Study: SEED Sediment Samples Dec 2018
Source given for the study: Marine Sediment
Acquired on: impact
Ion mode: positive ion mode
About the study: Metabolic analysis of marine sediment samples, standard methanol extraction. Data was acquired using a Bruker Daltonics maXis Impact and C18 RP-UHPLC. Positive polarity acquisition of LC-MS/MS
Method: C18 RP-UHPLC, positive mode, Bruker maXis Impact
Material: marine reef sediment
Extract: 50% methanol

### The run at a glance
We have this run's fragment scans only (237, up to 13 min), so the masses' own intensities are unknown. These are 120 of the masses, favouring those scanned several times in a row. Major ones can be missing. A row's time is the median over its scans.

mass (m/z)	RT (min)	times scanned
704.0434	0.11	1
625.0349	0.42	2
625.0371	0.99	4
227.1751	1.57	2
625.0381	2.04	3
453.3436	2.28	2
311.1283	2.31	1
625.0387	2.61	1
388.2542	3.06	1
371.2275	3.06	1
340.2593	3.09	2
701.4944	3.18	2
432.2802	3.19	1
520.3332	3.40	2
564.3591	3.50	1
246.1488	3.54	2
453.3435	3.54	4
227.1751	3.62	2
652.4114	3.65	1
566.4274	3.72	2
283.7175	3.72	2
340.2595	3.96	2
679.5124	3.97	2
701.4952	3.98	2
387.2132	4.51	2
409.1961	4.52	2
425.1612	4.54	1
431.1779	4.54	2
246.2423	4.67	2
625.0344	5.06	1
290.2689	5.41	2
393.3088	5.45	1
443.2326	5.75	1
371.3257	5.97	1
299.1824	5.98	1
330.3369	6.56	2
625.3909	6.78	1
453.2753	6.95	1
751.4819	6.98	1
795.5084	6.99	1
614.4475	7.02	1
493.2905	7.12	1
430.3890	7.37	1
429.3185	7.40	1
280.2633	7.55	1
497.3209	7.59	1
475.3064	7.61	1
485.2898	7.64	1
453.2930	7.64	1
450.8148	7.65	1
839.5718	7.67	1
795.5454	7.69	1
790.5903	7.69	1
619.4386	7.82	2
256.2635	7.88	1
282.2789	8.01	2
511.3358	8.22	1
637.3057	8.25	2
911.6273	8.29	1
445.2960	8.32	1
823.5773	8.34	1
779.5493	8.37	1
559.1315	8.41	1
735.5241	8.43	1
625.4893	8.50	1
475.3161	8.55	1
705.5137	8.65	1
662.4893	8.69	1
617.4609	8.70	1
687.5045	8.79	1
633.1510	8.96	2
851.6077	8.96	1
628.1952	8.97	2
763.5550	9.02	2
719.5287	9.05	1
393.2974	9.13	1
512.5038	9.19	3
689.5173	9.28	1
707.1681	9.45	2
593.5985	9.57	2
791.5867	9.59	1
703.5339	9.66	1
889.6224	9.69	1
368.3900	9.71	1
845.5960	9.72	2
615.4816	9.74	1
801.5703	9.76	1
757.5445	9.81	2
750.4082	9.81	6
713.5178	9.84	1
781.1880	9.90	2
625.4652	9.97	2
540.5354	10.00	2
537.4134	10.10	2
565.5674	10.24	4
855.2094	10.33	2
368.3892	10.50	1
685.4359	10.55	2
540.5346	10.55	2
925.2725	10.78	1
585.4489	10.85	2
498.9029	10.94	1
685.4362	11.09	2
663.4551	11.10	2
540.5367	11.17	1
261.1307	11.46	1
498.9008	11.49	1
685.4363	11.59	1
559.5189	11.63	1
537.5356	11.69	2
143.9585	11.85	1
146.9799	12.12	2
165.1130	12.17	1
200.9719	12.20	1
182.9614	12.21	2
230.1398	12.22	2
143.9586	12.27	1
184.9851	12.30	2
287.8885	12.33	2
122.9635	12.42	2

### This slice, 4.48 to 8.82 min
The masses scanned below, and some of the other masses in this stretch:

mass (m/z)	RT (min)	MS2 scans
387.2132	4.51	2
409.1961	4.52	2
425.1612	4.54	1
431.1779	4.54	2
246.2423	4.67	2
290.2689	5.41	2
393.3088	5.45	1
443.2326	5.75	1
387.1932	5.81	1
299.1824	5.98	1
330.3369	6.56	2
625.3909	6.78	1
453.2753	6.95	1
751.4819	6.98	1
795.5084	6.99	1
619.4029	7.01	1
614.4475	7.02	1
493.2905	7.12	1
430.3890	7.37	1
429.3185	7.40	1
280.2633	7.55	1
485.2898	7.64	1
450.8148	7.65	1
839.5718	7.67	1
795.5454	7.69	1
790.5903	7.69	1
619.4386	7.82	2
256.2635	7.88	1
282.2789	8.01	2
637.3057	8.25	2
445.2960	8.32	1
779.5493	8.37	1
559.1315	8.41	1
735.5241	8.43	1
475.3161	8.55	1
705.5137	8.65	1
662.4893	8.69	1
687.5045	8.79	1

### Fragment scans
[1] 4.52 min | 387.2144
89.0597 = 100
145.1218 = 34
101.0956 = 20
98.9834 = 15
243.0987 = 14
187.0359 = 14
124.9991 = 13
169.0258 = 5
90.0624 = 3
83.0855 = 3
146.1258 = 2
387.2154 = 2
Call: [M+H]+ of C16H35O8P, probably bis[2-(2-butoxyethoxy)ethyl] hydrogen phosphate, CCCCOCCOCCOP(=O)(O)OCCOCCOCCCC. Class: Organic phosphoric acids and derivatives.
Fragment ions: 89.0597 C4H9O2+; 98.9834 H4O4P+; 101.0956 C6H13O+; 124.9991 C2H6O4P+; 145.1218 C8H17O2+; 169.0258 C4H10O5P+; 187.0359 C4H12O6P+; 243.0987 C8H20O6P+ (loss of C8H16O2); 387.2154 C16H36O8P+ precursor
Ranked candidates for C16H35O8P [M+H]+: bis[2-(2-butoxyethoxy)ethyl] hydrogen phosphate, CCCCOCCOCCOP(=O)(O)OCCOCCOCCCC, p=70%; none of these, p=30%

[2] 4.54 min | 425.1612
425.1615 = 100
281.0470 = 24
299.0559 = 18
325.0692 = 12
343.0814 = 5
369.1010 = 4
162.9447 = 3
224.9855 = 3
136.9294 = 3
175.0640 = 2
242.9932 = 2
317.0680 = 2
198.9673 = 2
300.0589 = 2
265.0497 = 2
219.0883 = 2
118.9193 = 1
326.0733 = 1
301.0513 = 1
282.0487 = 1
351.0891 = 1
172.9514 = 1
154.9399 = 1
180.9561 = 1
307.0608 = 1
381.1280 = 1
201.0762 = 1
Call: Reads as metal adduct ion.

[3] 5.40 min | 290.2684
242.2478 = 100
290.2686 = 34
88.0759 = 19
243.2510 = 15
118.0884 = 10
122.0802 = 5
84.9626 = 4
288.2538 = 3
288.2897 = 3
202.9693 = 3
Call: Likely formula C16H35NO3 ([M+H]+, ion C16H36NO3+). Class: Organonitrogen compounds.
Fragment ions: 88.0759 C4H10NO+; 122.0802 C4H12NO3+ (loss of C12H24); 242.2478 C15H32NO+ (loss of CH4O2); 290.2686 C16H36NO3+ precursor
Ranked candidates for C16H35NO3 [M+H]+: N,N-bis(2-hydroxyethyl)dodecan-1-amine oxide, CCCCCCCCCCCC[N+]([O-])(CCO)CCO, p=46%; none of these, p=54%

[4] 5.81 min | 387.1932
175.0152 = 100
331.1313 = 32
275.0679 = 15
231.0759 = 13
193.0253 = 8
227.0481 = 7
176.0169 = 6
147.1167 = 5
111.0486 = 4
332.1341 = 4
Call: Ion formula probably C19H32O6P+.
Fragment ions: 147.1167 C11H15+; 175.0152 C6H8O4P+; 193.0253 C6H10O5P+ (loss of C13H22O); 275.0679 C11H16O6P+ (loss of C8H16); 331.1313 C15H24O6P+ (loss of C4H8)
Ranked candidates for C19H31O6P [M+H]+: CC(C)(C)c1ccc(OP2(=O)OCC(CO)(CO)CO2)c(C(C)(C)C)c1 (in silico), p=18%; none of these, p=82%

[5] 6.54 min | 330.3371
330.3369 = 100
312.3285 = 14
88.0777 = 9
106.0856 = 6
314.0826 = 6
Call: The ion is C20H44NO2+. A better scan would help confirm this.

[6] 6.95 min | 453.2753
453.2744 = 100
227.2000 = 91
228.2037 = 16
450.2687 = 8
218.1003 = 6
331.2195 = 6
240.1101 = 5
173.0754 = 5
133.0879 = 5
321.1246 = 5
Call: Tentatively Repaglinide, CCOc1cc(CC(=O)NC(CC(C)C)c2ccccc2N2CCCCC2)ccc1C(=O)O (C27H36N2O4, [M+H]+). A better scan would help confirm this.
Fragment ions: 227.2000 C14H27O2+; 453.2744 C27H37N2O4+ precursor
Ranked candidates for C27H36N2O4 [M+H]+: Repaglinide, CCOc1cc(CC(=O)NC(CC(C)C)c2ccccc2N2CCCCC2)ccc1C(=O)O, p=56%; none of these, p=44%

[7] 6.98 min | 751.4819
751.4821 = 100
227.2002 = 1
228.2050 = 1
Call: [M+Na]+ of C36H72O14; a weak lead is CCCCCCCCCCCC(=O)OCCOCCOCCOCCOCCOCCOCCOCCOCCOCCOCCOCCO or something close to it.
Fragment ions: 227.2002 C14H27O2+; 751.4821 C36H72NaO14+ precursor

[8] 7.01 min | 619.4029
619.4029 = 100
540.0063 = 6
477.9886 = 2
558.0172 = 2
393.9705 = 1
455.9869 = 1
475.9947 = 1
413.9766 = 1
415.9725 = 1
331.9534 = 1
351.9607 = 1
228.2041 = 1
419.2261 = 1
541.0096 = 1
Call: Ion formula probably C30H60NaO11+.

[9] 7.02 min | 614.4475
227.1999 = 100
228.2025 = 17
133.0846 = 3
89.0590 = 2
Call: [M+NH4]+ of C30H60O11; a weak lead is CCCCCCCCCCCC(=O)OCCOCCOCCOCCOCCOCCOCCOCCOCCO or something close to it. Class: Fatty Acyls.
Fragment ions: 227.1999 C14H27O2+

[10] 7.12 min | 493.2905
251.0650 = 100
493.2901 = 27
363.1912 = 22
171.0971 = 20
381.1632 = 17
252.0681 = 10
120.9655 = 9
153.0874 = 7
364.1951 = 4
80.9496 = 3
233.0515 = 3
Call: Likely formula C22H47O8P ([M+Na]+, ion C22H47NaO8P+).
Fragment ions: 251.0650 C7H17NaO6P+; 363.1912 C15H33NaO6P+ (loss of C7H14O2); 381.1632 C14H31NaO8P+ (loss of C8H16); 493.2901 C22H47NaO8P+ precursor

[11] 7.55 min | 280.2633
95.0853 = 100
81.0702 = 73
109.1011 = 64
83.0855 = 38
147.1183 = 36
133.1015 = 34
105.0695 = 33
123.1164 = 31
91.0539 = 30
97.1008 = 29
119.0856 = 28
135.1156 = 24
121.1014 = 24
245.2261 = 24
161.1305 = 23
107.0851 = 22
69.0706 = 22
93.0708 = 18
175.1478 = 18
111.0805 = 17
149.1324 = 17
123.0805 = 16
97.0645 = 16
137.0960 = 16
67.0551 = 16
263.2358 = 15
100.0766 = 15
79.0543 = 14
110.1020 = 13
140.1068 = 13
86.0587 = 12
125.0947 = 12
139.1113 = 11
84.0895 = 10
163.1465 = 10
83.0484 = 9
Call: Likely the lipid FA 18:2 amide (C18H33NO, [M+H]+).
Fragment ions: 67.0551 C5H7+; 69.0706 C5H9+; 79.0543 C6H7+; 81.0702 C6H9+ (loss of C12H25NO); 83.0484 C5H7O+ (loss of C13H27N); 83.0855 C6H11+ (loss of C12H23NO); 91.0539 C7H7+; 95.0853 C7H11+ (loss of C11H23NO); 97.0645 C6H9O+ (loss of C12H25N); 97.1008 C7H13+ (loss of C11H21NO); 105.0695 C8H9+; 107.0851 C8H11+ (loss of C10H23NO); 109.1011 C8H13+ (loss of C10H21NO); 111.0805 C7H11O+ (loss of C11H23N); 119.0856 C9H11+; 121.1014 C9H13+ (loss of C9H21NO); 123.0805 C8H11O+ (loss of C10H23N); 123.1164 C9H15+ (loss of C9H19NO); 133.1015 C10H13+; 137.0960 C9H13O+ (loss of C9H21N); 139.1113 C9H15O+ (loss of C9H19N); 140.1068 C8H14NO+ (loss of C10H20); 149.1324 C11H17+ (loss of C7H17NO); 245.2261 C18H29+ (loss of H2O + NH3); 263.2358 C18H31O+ (loss of NH3)

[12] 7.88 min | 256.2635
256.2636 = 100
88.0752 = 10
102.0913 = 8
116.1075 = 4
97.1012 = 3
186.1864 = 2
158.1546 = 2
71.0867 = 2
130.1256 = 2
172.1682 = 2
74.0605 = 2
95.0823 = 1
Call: Likely Palmitamide, CCCCCCCCCCCCCCCC(N)=O or a close isomer (C16H33NO, [M+H]+). Class: Fatty Acyls.
Fragment ions: 74.0605 C3H8NO+ (loss of C13H26); 88.0752 C4H10NO+ (loss of C12H24); 97.1012 C7H13+ (loss of C9H21NO); 102.0913 C5H12NO+ (loss of C11H22); 116.1075 C6H14NO+ (loss of C10H20); 158.1546 C9H20NO+ (loss of C7H14); 256.2636 C16H34NO+ precursor

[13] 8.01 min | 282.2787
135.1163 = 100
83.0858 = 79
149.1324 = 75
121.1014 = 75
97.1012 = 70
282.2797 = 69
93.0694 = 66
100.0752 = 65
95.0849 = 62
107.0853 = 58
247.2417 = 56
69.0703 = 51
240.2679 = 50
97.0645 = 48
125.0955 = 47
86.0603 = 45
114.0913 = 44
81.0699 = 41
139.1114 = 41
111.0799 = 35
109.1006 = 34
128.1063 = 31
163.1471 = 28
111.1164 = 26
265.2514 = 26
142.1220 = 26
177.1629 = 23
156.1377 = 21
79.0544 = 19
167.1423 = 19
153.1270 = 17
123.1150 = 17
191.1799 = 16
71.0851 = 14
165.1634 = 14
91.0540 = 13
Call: Likely formula C18H35NO ([M+H]+, ion C18H36NO+). Class: Fatty Acyls.
Fragment ions: 69.0703 C5H9+; 71.0851 C5H11+; 79.0544 C6H7+; 81.0699 C6H9+; 83.0858 C6H11+ (loss of C12H25NO); 86.0603 C4H8NO+ (loss of C14H28); 91.0540 C7H7+; 93.0694 C7H9+; 95.0849 C7H11+ (loss of C11H25NO); 97.0645 C6H9O+ (loss of C12H27N); 97.1012 C7H13+ (loss of C11H23NO); 100.0752 C5H10NO+ (loss of C13H26); 107.0853 C8H11+; 109.1006 C8H13+ (loss of C10H23NO); 111.0799 C7H11O+ (loss of C11H25N); 111.1164 C8H15+ (loss of C10H21NO); 114.0913 C6H12NO+ (loss of C12H24); 121.1014 C9H13+; 125.0955 C8H13O+ (loss of C10H23N); 128.1063 C7H14NO+ (loss of C11H22); 135.1163 C10H15+; 139.1114 C9H15O+ (loss of C9H21N); 142.1220 C8H16NO+ (loss of C10H20); 149.1324 C11H17+; 153.1270 C10H17O+ (loss of C8H19N); 156.1377 C9H18NO+ (loss of C9H18); 165.1634 C12H21+ (loss of C6H15NO); 167.1423 C11H19O+ (loss of C7H17N); 240.2679 C16H34N+ (loss of C2H2O); 247.2417 C18H31+ (loss of H2O + NH3); 265.2514 C18H33O+ (loss of NH3); 282.2797 C18H36NO+ precursor

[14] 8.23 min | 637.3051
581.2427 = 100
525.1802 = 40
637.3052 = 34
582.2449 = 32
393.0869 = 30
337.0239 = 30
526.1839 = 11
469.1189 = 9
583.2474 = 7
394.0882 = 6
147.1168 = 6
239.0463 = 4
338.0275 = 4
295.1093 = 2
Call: Ion formula probably C33H51O8P2+.
Fragment ions: 147.1168 C11H15+; 239.0463 C11H12O4P+; 337.0239 C11H15O8P2+; 393.0869 C15H23O8P2+; 525.1802 C25H35O8P2+ (loss of C8H16); 581.2427 C29H43O8P2+ (loss of C4H8); 637.3052 C33H51O8P2+ precursor
Ranked candidates for C33H50O8P2 [M+H]+: CC(C)(C)c1ccc(OP2(=O)OCC3(CO2)COP(=O)(Oc2ccc(C(C)(C)C)cc2C(C)(C)C)OC3)c(C(C)(C)C)c1, p=47%; none of these, p=53%

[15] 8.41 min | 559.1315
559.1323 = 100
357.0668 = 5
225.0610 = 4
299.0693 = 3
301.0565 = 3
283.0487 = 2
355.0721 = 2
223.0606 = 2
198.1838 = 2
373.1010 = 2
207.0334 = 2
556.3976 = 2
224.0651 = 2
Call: Reads as siloxane background ion. A better scan would help confirm this.

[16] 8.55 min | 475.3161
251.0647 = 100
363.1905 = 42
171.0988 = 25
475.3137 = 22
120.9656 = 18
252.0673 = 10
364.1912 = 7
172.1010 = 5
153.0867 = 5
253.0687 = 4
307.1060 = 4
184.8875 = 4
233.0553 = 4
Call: Likely formula C23H49O6P ([M+Na]+, ion C23H49NaO6P+). Class: Organic phosphoric acids and derivatives.
Fragment ions: 171.0988 C7H16NaO3+; 251.0647 C7H17NaO6P+; 363.1905 C15H33NaO6P+ (loss of C8H16); 475.3137 C23H49NaO6P+ precursor

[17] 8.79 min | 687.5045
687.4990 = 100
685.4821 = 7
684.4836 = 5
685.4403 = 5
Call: Reads as inorganic or metal-containing ion. A better scan would help confirm this.

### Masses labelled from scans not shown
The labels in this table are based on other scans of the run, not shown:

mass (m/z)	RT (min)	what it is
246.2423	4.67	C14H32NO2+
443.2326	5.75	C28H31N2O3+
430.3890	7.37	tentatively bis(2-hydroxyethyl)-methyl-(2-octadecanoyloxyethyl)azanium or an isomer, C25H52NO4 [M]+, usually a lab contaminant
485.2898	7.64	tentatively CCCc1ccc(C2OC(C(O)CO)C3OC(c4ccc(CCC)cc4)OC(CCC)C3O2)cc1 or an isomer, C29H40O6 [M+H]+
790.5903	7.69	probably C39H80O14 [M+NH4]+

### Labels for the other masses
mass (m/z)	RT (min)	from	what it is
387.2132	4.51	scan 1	likely bis[2-(2-butoxyethoxy)ethyl] hydrogen phosphate, C16H35O8P [M+H]+, usually a lab contaminant
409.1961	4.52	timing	probably [M+Na]+ of the molecule that gives 387.2132 (C16H35O8P), usually a lab contaminant
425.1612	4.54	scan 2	probably a metal adduct ion
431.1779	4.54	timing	probably [M+2Na-H]+ of the molecule that gives 387.2132 (C16H35O8P), usually a lab contaminant
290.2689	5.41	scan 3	probably C16H35NO3 [M+H]+
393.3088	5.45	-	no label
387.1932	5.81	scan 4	tentatively C19H32O6P+
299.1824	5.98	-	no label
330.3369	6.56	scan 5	probably C20H44NO2+
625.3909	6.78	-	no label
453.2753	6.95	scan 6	tentatively Repaglinide, C27H36N2O4 [M+H]+
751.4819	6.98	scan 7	tentatively CCCCCCCCCCCC(=O)OCCOCCOCCOCCOCCOCCOCCOCCOCCOCCOCCOCCO or an isomer, C36H72O14 [M+Na]+, usually a lab contaminant
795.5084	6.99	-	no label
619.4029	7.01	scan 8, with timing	probably [M+Na]+ of the molecule that gives 614.4475 (tentatively CCCCCCCCCCCC(=O)OCCOCCOCCOCCOCCOCCOCCOCCOCCO or an isomer), usually a lab contaminant
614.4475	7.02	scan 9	tentatively CCCCCCCCCCCC(=O)OCCOCCOCCOCCOCCOCCOCCOCCOCCO or an isomer, C30H60O11 [M+NH4]+, usually a lab contaminant
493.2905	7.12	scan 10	probably C22H47O8P [M+Na]+
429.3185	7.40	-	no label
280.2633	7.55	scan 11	likely FA 18:2 amide, C18H33NO [M+H]+
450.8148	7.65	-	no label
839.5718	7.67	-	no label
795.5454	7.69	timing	probably [M+Na]+ of the molecule that gives 790.5903 (C39H80O14)
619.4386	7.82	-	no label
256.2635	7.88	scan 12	likely Palmitamide or an isomer, C16H33NO [M+H]+, usually a lab contaminant
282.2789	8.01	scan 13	probably C18H35NO [M+H]+
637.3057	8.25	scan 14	tentatively C33H51O8P2+
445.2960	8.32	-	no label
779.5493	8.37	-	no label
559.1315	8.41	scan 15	probably a siloxane background ion
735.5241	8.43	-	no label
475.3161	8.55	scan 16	probably C23H49O6P [M+Na]+
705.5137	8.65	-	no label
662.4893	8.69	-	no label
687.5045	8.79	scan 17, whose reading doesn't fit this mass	no label

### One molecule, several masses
- At 4.51 min, 3 masses probably come from one molecule, likely bis[2-(2-butoxyethoxy)ethyl] hydrogen phosphate (C16H35O8P), usually a lab contaminant: 387.2132 [M+H]+, 409.1961 [M+Na]+ and 431.1779 [M+2Na-H]+.
- At 7.02 min, 2 masses probably come from one molecule, tentatively CCCCCCCCCCCC(=O)OCCOCCOCCOCCOCCOCCOCCOCCOCCO or an isomer (C30H60O11), usually a lab contaminant: 614.4475 [M+NH4]+ and 619.4029 [M+Na]+.
- At 7.69 min, 2 masses probably come from one molecule, C39H80O14: 790.5903 [M+NH4]+ and 795.5454 [M+Na]+.